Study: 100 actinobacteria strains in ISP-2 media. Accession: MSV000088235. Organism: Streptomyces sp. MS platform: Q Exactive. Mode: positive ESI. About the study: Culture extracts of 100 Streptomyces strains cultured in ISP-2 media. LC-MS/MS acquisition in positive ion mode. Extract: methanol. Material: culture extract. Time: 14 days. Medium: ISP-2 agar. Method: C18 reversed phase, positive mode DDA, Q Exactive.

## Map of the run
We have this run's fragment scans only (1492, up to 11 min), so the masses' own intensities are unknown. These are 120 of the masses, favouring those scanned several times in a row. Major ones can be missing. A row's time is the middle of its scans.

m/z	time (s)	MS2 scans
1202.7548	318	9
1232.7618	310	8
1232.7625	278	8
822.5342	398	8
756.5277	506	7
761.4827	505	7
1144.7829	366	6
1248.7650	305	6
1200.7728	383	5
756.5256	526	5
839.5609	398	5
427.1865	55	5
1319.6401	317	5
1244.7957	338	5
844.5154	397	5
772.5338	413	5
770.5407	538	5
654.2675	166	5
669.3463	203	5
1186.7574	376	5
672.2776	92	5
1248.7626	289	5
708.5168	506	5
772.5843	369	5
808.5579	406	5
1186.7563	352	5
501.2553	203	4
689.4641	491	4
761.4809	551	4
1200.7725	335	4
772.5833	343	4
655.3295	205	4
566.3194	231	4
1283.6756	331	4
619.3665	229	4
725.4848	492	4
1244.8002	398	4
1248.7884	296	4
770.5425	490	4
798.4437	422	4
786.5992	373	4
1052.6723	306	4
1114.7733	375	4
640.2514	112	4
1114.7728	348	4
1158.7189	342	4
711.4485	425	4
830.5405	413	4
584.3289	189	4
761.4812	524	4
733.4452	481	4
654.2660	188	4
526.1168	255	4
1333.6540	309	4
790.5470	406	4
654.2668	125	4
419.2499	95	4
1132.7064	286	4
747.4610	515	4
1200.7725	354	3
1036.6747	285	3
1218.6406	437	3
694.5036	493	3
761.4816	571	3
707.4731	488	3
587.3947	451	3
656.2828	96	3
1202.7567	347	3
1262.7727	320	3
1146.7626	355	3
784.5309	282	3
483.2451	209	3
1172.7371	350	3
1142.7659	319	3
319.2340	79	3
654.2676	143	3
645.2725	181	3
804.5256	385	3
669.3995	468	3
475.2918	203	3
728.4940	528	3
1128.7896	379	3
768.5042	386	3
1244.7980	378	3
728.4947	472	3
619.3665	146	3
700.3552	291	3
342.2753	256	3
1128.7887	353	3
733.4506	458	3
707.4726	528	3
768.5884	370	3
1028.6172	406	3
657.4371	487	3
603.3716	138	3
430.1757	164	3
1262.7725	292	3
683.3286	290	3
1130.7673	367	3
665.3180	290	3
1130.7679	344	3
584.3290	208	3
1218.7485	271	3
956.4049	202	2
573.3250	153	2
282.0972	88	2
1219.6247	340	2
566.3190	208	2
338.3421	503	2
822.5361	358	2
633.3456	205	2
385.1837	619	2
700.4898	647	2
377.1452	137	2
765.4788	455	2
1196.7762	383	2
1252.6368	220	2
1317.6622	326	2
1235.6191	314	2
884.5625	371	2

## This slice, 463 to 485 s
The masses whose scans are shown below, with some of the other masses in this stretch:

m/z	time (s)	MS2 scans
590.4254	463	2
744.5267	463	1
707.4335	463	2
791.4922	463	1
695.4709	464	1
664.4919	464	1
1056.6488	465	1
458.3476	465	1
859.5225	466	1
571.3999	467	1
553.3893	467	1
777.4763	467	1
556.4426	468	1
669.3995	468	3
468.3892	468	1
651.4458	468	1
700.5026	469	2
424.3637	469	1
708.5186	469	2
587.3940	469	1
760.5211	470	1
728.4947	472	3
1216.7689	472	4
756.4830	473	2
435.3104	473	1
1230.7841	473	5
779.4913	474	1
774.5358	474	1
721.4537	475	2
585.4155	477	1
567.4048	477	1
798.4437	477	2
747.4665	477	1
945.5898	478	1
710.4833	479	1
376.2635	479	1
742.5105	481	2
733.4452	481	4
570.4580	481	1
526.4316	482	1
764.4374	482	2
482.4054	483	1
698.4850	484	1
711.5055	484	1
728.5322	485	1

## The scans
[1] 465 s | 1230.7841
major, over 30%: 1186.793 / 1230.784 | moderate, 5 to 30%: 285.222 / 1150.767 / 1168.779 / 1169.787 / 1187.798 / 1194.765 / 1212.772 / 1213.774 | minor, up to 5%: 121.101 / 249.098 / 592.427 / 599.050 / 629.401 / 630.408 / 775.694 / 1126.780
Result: [M+H]+ of C63H111N3O20; a weak lead is Malolactomycin A, CN=C(NC)NCCCCCC=C(C)CC(C)C1OC(=O)C(C)C(O)C(C)=CCC(O)C(C)C(O)CC(O)C(C)C(O)CCC(C)C(O)CC2(O)OC(CC(OC(=O)CC(=O)O)CC(O)CC(O)CC(O)C(C)C(O)C=CC=CC1C)CC(O)C2O or something close to it.
Assigned peaks:
  285.222: C20H29O+
  1186.793: C62H112N3O18+ (CO2 lost)
  1194.765: C63H108N3O18+ (2 H2O lost)
  1212.772: C63H110N3O19+ (H2O lost)
  1230.784: C63H112N3O20+ precursor
Possible structures for C63H111N3O20 [M+H]+ (probability):
  0.28 Malolactomycin A, CN=C(NC)NCCCCCC=C(C)CC(C)C1OC(=O)C(C)C(O)C(C)=CCC(O)C(C)C(O)CC(O)C(C)C(O)CCC(C)C(O)CC2(O)OC(CC(OC(=O)CC(=O)O)CC(O)CC(O)CC(O)C(C)C(O)C=CC=CC1C)CC(O)C2O
  0.11 Malolactomycin B, CN=C(NC)NCCCCCC=C(C)CC(C)C1OC(=O)C(C)C(O)C(C)=CCC(O)C(C)C(O)CC(O)C(C)C(O)CCC(C)C(O)CC2(O)OC(CC(O)CC(OC(=O)CC(=O)O)CC(O)CC(O)C(C)C(O)C=CC=CC1C)CC(O)C2O
  0.06 CN=C(NC)NCCCCC=C(C)CC(C)C1OC(=O)C(C)C(O)C(C)=CCC(O)C(C)C(O)CC(O)C(C)C(O)CCCC(C)C(O)CC2(O)OC(CC(OC(=O)CC(=O)O)CC(O)CC(O)CC(O)C(C)C(O)C=CC=CC1C)CC(O)C2O
  0.03 Antibiotic RK 634, CN=C(NC)NCCCCCC=C(C)CC(C)C1OC(=O)C(C)C(O)C(C)=CCC(O)C(C)C(O)CC(O)C(C)C(O)CCC(C)C(O)CC2OC(CC(OC(=O)CC(=O)O)CC(O)CC(O)C(O)C(C)C(O)C(O)C=CC=CC1C)CC(O)C2O
  0.52 none of these

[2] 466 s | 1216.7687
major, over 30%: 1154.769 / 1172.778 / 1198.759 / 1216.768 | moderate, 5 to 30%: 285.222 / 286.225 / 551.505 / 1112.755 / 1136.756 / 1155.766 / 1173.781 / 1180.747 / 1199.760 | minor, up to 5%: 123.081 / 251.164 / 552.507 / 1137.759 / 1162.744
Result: Likely formula C62H109N3O20 ([M+H]+, ion C62H110N3O20+).
Assigned peaks:
  123.081: C8H11O+
  285.222: C20H29O+
  1112.755: C59H106N3O16+ (C3H4O4 lost)
  1136.756: C61H106N3O16+ (CH4O4 lost)
  1154.769: C61H108N3O17+ (CH2O3 lost)
  1172.778: C61H110N3O18+ (CO2 lost)
  1180.747: C62H106N3O18+ (2 H2O lost)
  1198.759: C62H108N3O19+ (H2O lost)
  1216.768: C62H110N3O20+ precursor
Possible structures for C62H109N3O20 [M+H]+ (probability):
  0.46 Malolactomycin C, CNC(=N)NCCCCCC=C(C)CC(C)C1OC(=O)C(C)C(O)C(C)=CCC(O)C(C)C(O)CC(O)C(C)C(O)CCC(C)C(O)CC2(O)OC(CC(OC(=O)CC(=O)O)CC(O)CC(O)CC(O)C(C)C(O)C=CC=CC1C)CC(O)C2O
  0.04 CNC(=N)NCCCCCC=C(C)CC(C)C1OC(=O)C(C)C(O)C(C)=CCC(O)C(C)C(O)CC(O)C(C)C(O)CCC(C)C(O)CC2(O)OC(CC(O)CC(OC(=O)CC(=O)O)CC(O)CC(O)C(C)C(O)C=CC=CC1C)CC(O)C2O (in silico)
  0.50 none of these

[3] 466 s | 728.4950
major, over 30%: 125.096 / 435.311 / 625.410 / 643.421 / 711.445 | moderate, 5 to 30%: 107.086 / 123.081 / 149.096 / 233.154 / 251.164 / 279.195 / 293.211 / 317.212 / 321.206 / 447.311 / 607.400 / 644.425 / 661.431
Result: Likely formula C39H66O11 ([M+NH4]+, ion C39H70NO11+).
Assigned peaks:
  107.086: C8H11+
  123.081: C8H11O+
  125.096: C8H13O+
  149.096: C10H13O+
  233.154: C15H21O2+
  251.164: C15H23O3+
  279.195: C17H27O3+
  293.211: C18H29O3+
  317.212: C20H29O3+
  321.206: C19H29O4+
  435.311: C26H43O5+
  447.311: C27H43O5+
  625.410: C38H57O7+
  643.421: C38H59O8+
  661.431: C38H61O9+

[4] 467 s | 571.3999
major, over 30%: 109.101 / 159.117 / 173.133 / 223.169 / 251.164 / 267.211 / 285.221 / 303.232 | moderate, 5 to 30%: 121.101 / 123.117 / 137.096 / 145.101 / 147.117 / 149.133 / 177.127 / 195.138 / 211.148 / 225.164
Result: Composition C35H55O6+; not identified further.
Assigned peaks:
  109.101: C8H13+
  121.101: C9H13+
  123.117: C9H15+
  137.096: C9H13O+
  145.101: C11H13+
  147.117: C11H15+
  149.133: C11H17+
  159.117: C12H15+
  173.133: C13H17+
  177.127: C12H17O+
  195.138: C12H19O2+
  211.148: C16H19+
  223.169: C14H23O2+
  225.164: C17H21+
  251.164: C15H23O3+
  267.211: C20H27+
  285.221: C20H29O+
  303.232: C20H31O2+

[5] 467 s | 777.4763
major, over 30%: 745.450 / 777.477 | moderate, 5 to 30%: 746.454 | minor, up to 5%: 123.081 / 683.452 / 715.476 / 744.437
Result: Likely formula C41H70O12 ([M+Na]+, ion C41H70NaO12+).
Assigned peaks:
  745.450: C40H66NaO11+ (CH4O lost)
  777.477: C41H70NaO12+ precursor

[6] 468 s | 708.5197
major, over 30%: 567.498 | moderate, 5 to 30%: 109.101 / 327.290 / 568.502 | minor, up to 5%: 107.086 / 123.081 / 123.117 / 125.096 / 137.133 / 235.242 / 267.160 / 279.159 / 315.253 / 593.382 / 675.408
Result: Composition C37H75NO9P+; not identified further. Likely class: Glycerophospholipids.
Assigned peaks:
  109.101: C8H13+
  123.081: C8H11O+
  327.290: C20H39O3+
  567.498: C35H67O5+ (C2H8NO4P lost)

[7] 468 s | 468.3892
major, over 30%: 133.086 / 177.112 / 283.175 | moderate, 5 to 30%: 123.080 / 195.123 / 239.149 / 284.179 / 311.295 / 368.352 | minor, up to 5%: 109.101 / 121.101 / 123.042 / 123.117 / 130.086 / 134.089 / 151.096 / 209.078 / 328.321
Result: Likely formula C24H50O7 ([M+NH4]+, ion C24H54NO7+). Likely class: Organooxygen compounds.
Assigned peaks:
  123.080: C8H11O+
  195.123: C8H19O5+
  239.149: C10H23O6+
  283.175: C12H27O7+ (C12H27N lost)
  368.352: C23H46NO2+

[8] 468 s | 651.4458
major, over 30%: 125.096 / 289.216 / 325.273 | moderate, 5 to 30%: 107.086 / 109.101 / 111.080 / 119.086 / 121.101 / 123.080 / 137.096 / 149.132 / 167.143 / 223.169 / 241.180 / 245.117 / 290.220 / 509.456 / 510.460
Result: Ranked ion formulas (unconfirmed): C37H63O9+, score 0.90. If right, neutral C37H62O9, [M+H]+. Under C37H63O9+: fragment formulas: 325.273 C20H37O3+, 289.216 C19H29O2+, 245.117 C15H17O3+, 241.180 C14H25O3+, 223.169 C14H23O2+, 167.143 C11H19O+, 149.132 C11H17+, 137.096 C9H13O+, 125.096 C8H13O+, 123.080 C8H11O+, 121.101 C9H13+, 119.086 C9H11+, 111.080 C7H11O+, 109.101 C8H13+, 107.086 C8H11+.

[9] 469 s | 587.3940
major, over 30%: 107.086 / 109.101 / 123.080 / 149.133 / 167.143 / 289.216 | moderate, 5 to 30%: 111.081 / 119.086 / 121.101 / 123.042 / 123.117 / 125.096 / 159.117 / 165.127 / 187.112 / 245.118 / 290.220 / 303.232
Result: Likely formula C35H54O7 ([M+H]+, ion C35H55O7+).
Assigned peaks:
  107.086: C8H11+
  109.101: C8H13+
  111.081: C7H11O+
  119.086: C9H11+
  121.101: C9H13+
  123.080: C8H11O+
  123.117: C9H15+
  125.096: C8H13O+
  149.133: C11H17+
  159.117: C12H15+
  165.127: C11H17O+
  167.143: C11H19O+
  187.112: C13H15O+
  245.118: C15H17O3+
  289.216: C19H29O2+
  303.232: C20H31O2+

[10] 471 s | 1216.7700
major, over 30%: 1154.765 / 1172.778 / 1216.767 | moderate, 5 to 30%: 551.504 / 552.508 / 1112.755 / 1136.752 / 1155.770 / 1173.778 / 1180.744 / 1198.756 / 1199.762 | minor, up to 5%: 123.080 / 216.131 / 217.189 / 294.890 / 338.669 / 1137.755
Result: Likely formula C62H109N3O20 ([M+H]+, ion C62H110N3O20+).
Assigned peaks:
  1112.755: C59H106N3O16+ (C3H4O4 lost)
  1136.752: C58H108N2O19+•
  1172.778: C61H110N3O18+ (CO2 lost)
  1198.756: C62H108N3O19+ (H2O lost)
  1216.767: C62H110N3O20+ precursor
Possible structures for C62H109N3O20 [M+H]+ (probability):
  0.46 Malolactomycin C, CNC(=N)NCCCCCC=C(C)CC(C)C1OC(=O)C(C)C(O)C(C)=CCC(O)C(C)C(O)CC(O)C(C)C(O)CCC(C)C(O)CC2(O)OC(CC(OC(=O)CC(=O)O)CC(O)CC(O)CC(O)C(C)C(O)C=CC=CC1C)CC(O)C2O
  0.04 CNC(=N)NCCCCCC=C(C)CC(C)C1OC(=O)C(C)C(O)C(C)=CCC(O)C(C)C(O)CC(O)C(C)C(O)CCC(C)C(O)CC2(O)OC(CC(O)CC(OC(=O)CC(=O)O)CC(O)CC(O)C(C)C(O)C=CC=CC1C)CC(O)C2O (in silico)
  0.50 none of these

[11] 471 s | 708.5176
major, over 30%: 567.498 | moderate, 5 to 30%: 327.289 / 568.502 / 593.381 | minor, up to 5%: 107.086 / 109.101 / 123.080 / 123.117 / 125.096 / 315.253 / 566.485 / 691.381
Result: Composition C37H75NO9P+; not identified further.
Assigned peaks:
  109.101: C8H13+
  123.117: C9H15+
  327.289: C20H39O3+
  567.498: C35H67O5+ (C2H8NO4P lost)
  593.381: C30H58O9P+ (C7H17N lost)

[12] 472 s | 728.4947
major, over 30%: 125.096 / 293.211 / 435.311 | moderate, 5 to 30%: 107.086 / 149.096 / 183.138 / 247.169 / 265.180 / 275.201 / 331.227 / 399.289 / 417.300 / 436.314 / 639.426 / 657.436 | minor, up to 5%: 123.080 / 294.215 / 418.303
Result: Likely formula C39H66O11 ([M+NH4]+, ion C39H70NO11+).
Assigned peaks:
  107.086: C8H11+
  123.080: C8H11O+
  125.096: C8H13O+
  149.096: C10H13O+
  183.138: C11H19O2+
  247.169: C16H23O2+
  265.180: C16H25O3+
  275.201: C18H27O2+
  293.211: C18H29O3+
  331.227: C21H31O3+
  399.289: C26H39O3+
  417.300: C26H41O4+
  435.311: C26H43O5+
  639.426: C39H59O7+
  657.436: C39H61O8+
Possible structures for C39H66O11 [M+NH4]+ (probability):
  0.16 O-Demethylabierixin, CC(=CC(C)C(=O)O)CCC(O)CC1CC(O)C(C)C2(O1)OC(C)(C1CCC(C)(C3OC(C4OC(O)(CO)C(C)CC4C)CC3C)O1)CC2C
  0.05 CC1CC(C)C(O)(CO)OC1C1CC(C)C(C2(C)CCC(C3(C)CC(C)C4(OC(CC5CCC(C)C(C(C)C(=O)O)O5)CC(O)C4C)O3)O2)O1 (in silico)
  0.79 none of these

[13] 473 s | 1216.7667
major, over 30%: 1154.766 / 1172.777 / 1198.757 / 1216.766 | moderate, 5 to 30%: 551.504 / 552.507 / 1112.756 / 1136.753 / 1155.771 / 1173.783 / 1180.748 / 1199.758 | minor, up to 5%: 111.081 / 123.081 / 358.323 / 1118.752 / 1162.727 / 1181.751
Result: Likely formula C62H109N3O20 ([M+H]+, ion C62H110N3O20+).
Assigned peaks:
  123.081: C8H11O+
  358.323: C23H40N3+
  1112.756: C59H106N3O16+ (C3H4O4 lost)
  1136.753: C58H108N2O19+•
  1172.777: C61H110N3O18+ (CO2 lost)
  1180.748: C62H106N3O18+ (2 H2O lost)
  1198.757: C62H108N3O19+ (H2O lost)
  1216.766: C62H110N3O20+ precursor
Possible structures for C62H109N3O20 [M+H]+ (probability):
  0.46 Malolactomycin C, CNC(=N)NCCCCCC=C(C)CC(C)C1OC(=O)C(C)C(O)C(C)=CCC(O)C(C)C(O)CC(O)C(C)C(O)CCC(C)C(O)CC2(O)OC(CC(OC(=O)CC(=O)O)CC(O)CC(O)CC(O)C(C)C(O)C=CC=CC1C)CC(O)C2O
  0.04 CNC(=N)NCCCCCC=C(C)CC(C)C1OC(=O)C(C)C(O)C(C)=CCC(O)C(C)C(O)CC(O)C(C)C(O)CCC(C)C(O)CC2(O)OC(CC(O)CC(OC(=O)CC(=O)O)CC(O)CC(O)C(C)C(O)C=CC=CC1C)CC(O)C2O (in silico)
  0.50 none of these

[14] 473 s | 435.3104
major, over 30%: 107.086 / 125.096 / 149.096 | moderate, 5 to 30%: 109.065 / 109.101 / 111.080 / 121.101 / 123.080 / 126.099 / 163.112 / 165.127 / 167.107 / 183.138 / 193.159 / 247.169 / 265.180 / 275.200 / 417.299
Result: Composition C26H43O5+; not identified further.
Assigned peaks:
  107.086: C8H11+
  109.065: C7H9O+
  109.101: C8H13+
  111.080: C7H11O+
  121.101: C9H13+
  123.080: C8H11O+
  125.096: C8H13O+
  149.096: C10H13O+
  163.112: C11H15O+
  165.127: C11H17O+
  167.107: C10H15O2+
  183.138: C11H19O2+
  193.159: C13H21O+
  247.169: C16H23O2+ (C10H20O3 lost)
  265.180: C16H25O3+ (C10H18O2 lost)
  275.200: C18H27O2+ (C8H16O3 lost)

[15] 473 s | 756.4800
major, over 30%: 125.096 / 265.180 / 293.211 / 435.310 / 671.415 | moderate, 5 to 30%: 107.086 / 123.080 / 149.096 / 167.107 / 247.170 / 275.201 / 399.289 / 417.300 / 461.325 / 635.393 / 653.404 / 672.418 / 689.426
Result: Fragments with one fitting formula: 149.096 C10H13O+, 125.096 C8H13O+, 123.080 C8H11O+, 107.086 C8H11+. Ranked ion formulas (unconfirmed): C40H71NO10P+, score 0.36; C42H66N3O9+, score 0.24.

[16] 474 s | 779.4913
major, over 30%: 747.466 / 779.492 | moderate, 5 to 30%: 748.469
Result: Tentative composition C41H72NaO12+.
Assigned peaks:
  747.466: C40H68NaO11+ (CH4O lost)
  779.492: C41H72NaO12+ precursor

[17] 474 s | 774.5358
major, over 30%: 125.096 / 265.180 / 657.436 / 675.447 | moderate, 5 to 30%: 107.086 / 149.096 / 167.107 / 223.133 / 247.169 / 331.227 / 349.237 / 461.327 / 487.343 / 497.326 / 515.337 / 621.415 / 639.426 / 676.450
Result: Fragments with one fitting formula: 167.107 C10H15O2+, 149.096 C10H13O+, 125.096 C8H13O+, 107.086 C8H11+.

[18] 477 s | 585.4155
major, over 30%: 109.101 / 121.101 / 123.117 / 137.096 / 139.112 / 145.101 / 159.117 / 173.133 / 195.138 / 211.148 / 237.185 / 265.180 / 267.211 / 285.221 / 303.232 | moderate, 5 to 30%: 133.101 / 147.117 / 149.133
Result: Composition C36H57O6+; not identified further.
Assigned peaks:
  109.101: C8H13+
  121.101: C9H13+
  123.117: C9H15+
  133.101: C10H13+
  137.096: C9H13O+
  139.112: C9H15O+
  145.101: C11H13+
  147.117: C11H15+
  149.133: C11H17+
  159.117: C12H15+
  173.133: C13H17+
  195.138: C12H19O2+
  211.148: C16H19+
  237.185: C15H25O2+
  265.180: C16H25O3+
  267.211: C20H27+
  285.221: C20H29O+
  303.232: C20H31O2+

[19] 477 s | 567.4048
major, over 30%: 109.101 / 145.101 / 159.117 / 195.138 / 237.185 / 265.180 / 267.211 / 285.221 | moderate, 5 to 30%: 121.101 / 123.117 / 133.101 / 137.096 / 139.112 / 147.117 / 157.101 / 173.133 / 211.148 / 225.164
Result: Composition C36H55O5+; not identified further.
Assigned peaks:
  109.101: C8H13+
  121.101: C9H13+
  123.117: C9H15+
  133.101: C10H13+
  137.096: C9H13O+
  139.112: C9H15O+
  145.101: C11H13+
  147.117: C11H15+
  157.101: C12H13+
  159.117: C12H15+
  173.133: C13H17+
  195.138: C12H19O2+
  211.148: C16H19+
  225.164: C17H21+
  237.185: C15H25O2+
  265.180: C16H25O3+
  267.211: C20H27+
  285.221: C20H29O+

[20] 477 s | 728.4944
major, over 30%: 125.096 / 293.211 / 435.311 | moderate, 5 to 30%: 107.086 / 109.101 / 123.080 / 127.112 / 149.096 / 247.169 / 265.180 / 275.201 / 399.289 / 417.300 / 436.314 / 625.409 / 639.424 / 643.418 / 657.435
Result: Likely formula C39H66O11 ([M+NH4]+, ion C39H70NO11+).
Assigned peaks:
  107.086: C8H11+
  109.101: C8H13+
  123.080: C8H11O+
  125.096: C8H13O+
  127.112: C8H15O+
  149.096: C10H13O+
  247.169: C16H23O2+
  265.180: C16H25O3+
  275.201: C18H27O2+
  293.211: C18H29O3+
  399.289: C26H39O3+
  417.300: C26H41O4+
  435.311: C26H43O5+
  625.409: C38H57O7+
  639.424: C39H59O7+
  657.435: C39H61O8+
Possible structures for C39H66O11 [M+NH4]+ (probability):
  0.16 O-Demethylabierixin, CC(=CC(C)C(=O)O)CCC(O)CC1CC(O)C(C)C2(O1)OC(C)(C1CCC(C)(C3OC(C4OC(O)(CO)C(C)CC4C)CC3C)O1)CC2C
  0.05 CC1CC(C)C(O)(CO)OC1C1CC(C)C(C2(C)CCC(C3(C)CC(C)C4(OC(CC5CCC(C)C(C(C)C(=O)O)O5)CC(O)C4C)O3)O2)O1 (in silico)
  0.79 none of these

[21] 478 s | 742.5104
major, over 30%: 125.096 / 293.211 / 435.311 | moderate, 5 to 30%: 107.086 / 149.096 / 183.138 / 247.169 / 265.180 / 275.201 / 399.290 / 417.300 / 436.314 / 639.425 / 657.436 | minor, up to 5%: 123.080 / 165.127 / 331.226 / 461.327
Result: [M+NH4]+ of C40H68O11: Nigericin, COC1CC(CC2CCC(C)C(C(C)C(=O)O)O2)OC2(OC(C)(C3CCC(C)(C4OC(C5OC(O)(CO)C(C)CC5C)CC4C)O3)CC2C)C1C, or an isomer much like it.
Assigned peaks:
  107.086: C8H11+
  123.080: C8H11O+
  125.096: C8H13O+
  149.096: C10H13O+
  165.127: C11H17O+
  183.138: C11H19O2+
  247.169: C16H23O2+
  265.180: C16H25O3+
  275.201: C18H27O2+
  293.211: C18H29O3+
  331.226: C21H31O3+
  399.290: C26H39O3+
  417.300: C26H41O4+
  435.311: C26H43O5+
  461.327: C28H45O5+
  639.425: C39H59O7+
  657.436: C39H61O8+
Possible structures for C40H68O11 [M+NH4]+ (probability):
  0.08 Nigericin, COC1CC(CC2CCC(C)C(C(C)C(=O)O)O2)OC2(OC(C)(C3CCC(C)(C4OC(C5OC(O)(CO)C(C)CC5C)CC4C)O3)CC2C)C1C
  0.04 Abierixin, COC1CC(CC(O)CCC(C)C=C(C)C(=O)O)OC2(OC(C)(C3CCC(C)(C4OC(C5OC(O)(CO)C(C)CC5C)CC4C)O3)CC2C)C1C
  0.88 none of these

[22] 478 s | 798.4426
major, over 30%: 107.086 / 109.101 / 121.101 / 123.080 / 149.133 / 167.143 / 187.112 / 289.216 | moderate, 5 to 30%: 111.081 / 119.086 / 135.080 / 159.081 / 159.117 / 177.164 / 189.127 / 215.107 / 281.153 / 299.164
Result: Fragments with one fitting formula: 167.143 C11H19O+, 159.117 C12H15+, 149.133 C11H17+, 135.080 C9H11O+, 123.080 C8H11O+, 121.101 C9H13+, 119.086 C9H11+, 111.081 C7H11O+, 109.101 C8H13+, 107.086 C8H11+.

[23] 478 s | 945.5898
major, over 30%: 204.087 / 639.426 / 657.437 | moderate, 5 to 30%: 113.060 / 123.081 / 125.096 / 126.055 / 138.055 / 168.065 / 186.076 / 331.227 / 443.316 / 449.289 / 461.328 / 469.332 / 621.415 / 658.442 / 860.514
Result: Likely formula C48H81NO16 ([M+NH4]+, ion C48H85N2O16+). Likely class: Organooxygen compounds.
Assigned peaks:
  113.060: C6H9O2+
  123.081: C8H11O+
  125.096: C8H13O+
  126.055: C6H8NO2+
  138.055: C7H8NO2+
  168.065: C8H10NO3+
  186.076: C8H12NO4+
  204.087: C8H14NO5+
  331.227: C21H31O3+
  443.316: C28H43O4+
  449.289: C26H41O6+
  461.328: C31H43NO2+•
  469.332: C30H45O4+
  860.514: C47H74NO13+

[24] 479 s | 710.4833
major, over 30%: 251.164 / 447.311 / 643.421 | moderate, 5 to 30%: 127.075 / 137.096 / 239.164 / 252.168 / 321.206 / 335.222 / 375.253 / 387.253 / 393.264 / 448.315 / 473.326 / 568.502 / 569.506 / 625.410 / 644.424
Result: [M+NH4]+ of C39H64O10; a weak lead is COC1CC(CC2CCC(C)C(C(C)C(=O)O)O2)OC2(OC(C)(C3CCC(C)(C4OC(C5OC(=O)C(C)CC5C)CC4C)O3)CC2C)C1C or something close to it.
Assigned peaks:
  127.075: C7H11O2+
  137.096: C9H13O+
  239.164: C14H23O3+
  251.164: C15H23O3+
  321.206: C19H29O4+
  335.222: C20H31O4+
  375.253: C23H35O4+
  387.253: C24H35O4+
  393.264: C23H37O5+
  447.311: C27H43O5+
  473.326: C29H45O5+
  625.410: C38H57O7+
  643.421: C38H59O8+
Possible structures for C39H64O10 [M+NH4]+ (probability):
  0.19 COC1CC(CC2CCC(C)C(C(C)C(=O)O)O2)OC2(OC(C)(C3CCC(C)(C4OC(C5OC(=O)C(C)CC5C)CC4C)O3)CC2C)C1C
  0.81 none of these

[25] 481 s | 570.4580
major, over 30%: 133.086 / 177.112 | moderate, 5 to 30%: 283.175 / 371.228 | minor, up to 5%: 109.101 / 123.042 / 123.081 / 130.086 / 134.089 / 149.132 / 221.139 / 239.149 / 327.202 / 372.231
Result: Likely formula C29H60O9 ([M+NH4]+, ion C29H64NO9+). Likely class: Organooxygen compounds.
Assigned peaks:
  123.081: C8H11O+
  133.086: C6H13O3+
  177.112: C8H17O4+
  221.139: C10H21O5+
  283.175: C12H27O7+
  371.228: C16H35O9+ (C13H29N lost)
Possible structures for C29H60O9 [M+NH4]+ (probability):
  0.27 CCCCCCCCCCCC(C)OCCOCCOCCOCCOCCOCCOCCOCCO
  0.18 CCCCCCCCCCCCCOCCOCCOCCOCCOCCOCCOCCOCCO
  0.55 none of these

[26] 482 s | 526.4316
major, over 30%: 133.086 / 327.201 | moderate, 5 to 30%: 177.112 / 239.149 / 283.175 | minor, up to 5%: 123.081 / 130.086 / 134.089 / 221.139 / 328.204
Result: Likely formula C27H56O8 ([M+NH4]+, ion C27H60NO8+). Likely class: Organooxygen compounds.
Assigned peaks:
  239.149: C10H23O6+
  283.175: C12H27O7+
  327.201: C14H31O8+ (C13H29N lost)
Possible structures for C27H56O8 [M+NH4]+ (probability):
  0.17 CCCCCCCCCCCCCOCCOCCOCCOCCOCCOCCOCCO
  0.09 CCCCCCCCCCCC(C)OCCOCCOCCOCCOCCOCCOCCO (in silico)
  0.74 none of these

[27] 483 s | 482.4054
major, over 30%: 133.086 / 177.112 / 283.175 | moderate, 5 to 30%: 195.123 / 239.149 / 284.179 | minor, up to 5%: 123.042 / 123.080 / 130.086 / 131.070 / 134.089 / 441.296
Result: Likely formula C25H52O7 ([M+NH4]+, ion C25H56NO7+). Likely class: Organooxygen compounds.
Assigned peaks:
  195.123: C8H19O5+
  239.149: C10H23O6+
  283.175: C12H27O7+ (C13H29N lost)
Possible structures for C25H52O7 [M+NH4]+ (probability):
  0.24 CCCCCCCCCCCCCOCCOCCOCCOCCOCCOCCO
  0.08 CCCCCCCCCCCC(C)OCCOCCOCCOCCOCCOCCO (in silico)
  0.68 none of these

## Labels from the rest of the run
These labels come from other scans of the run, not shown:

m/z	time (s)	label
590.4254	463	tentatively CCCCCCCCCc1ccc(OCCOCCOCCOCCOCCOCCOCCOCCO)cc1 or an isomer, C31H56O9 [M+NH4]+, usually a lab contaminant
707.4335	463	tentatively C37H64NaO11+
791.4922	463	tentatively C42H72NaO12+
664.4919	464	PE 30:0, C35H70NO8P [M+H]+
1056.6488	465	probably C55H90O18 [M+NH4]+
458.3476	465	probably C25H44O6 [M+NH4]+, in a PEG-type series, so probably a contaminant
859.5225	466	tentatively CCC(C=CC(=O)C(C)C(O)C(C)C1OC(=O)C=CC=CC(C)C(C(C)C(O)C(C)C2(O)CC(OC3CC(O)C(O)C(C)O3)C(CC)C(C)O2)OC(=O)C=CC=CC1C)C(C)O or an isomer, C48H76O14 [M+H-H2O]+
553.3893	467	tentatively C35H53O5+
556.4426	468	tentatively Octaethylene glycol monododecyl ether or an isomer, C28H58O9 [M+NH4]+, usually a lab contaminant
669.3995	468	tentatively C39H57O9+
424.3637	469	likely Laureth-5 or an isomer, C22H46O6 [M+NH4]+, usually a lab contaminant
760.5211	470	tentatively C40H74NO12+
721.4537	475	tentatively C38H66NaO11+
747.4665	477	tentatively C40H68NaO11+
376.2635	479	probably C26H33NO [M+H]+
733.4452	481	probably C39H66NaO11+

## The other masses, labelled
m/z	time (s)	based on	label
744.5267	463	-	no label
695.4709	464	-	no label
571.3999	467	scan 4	C35H55O6+
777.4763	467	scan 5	probably C41H70O12 [M+Na]+
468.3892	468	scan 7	probably C24H50O7 [M+NH4]+
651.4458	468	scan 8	no label
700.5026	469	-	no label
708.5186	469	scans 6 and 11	C37H75NO9P+
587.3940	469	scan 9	probably C35H54O7 [M+H]+
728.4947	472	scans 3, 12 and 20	probably C39H66O11 [M+NH4]+
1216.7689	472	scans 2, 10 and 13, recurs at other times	probably C62H109N3O20 [M+H]+ (perhaps background, or a peak's tail)
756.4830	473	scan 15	no label
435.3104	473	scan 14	C26H43O5+
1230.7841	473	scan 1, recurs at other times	tentatively Malolactomycin A or an isomer, C63H111N3O20 [M+H]+ (perhaps background, or a peak's tail)
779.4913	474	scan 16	tentatively C41H72NaO12+
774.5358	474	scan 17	no label
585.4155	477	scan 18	C36H57O6+
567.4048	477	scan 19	C36H55O5+
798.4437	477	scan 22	no label
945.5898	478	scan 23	probably C48H81NO16 [M+NH4]+
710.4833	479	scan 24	tentatively COC1CC(CC2CCC(C)C(C(C)C(=O)O)O2)OC2(OC(C)(C3CCC(C)(C4OC(C5OC(=O)C(C)CC5C)CC4C)O3)CC2C)C1C or an isomer, C39H64O10 [M+NH4]+
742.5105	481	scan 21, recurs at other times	Nigericin or an isomer, C40H68O11 [M+NH4]+ (perhaps background, or a peak's tail)
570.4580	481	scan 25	probably C29H60O9 [M+NH4]+
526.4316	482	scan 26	probably C27H56O8 [M+NH4]+
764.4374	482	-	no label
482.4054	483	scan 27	probably C25H52O7 [M+NH4]+
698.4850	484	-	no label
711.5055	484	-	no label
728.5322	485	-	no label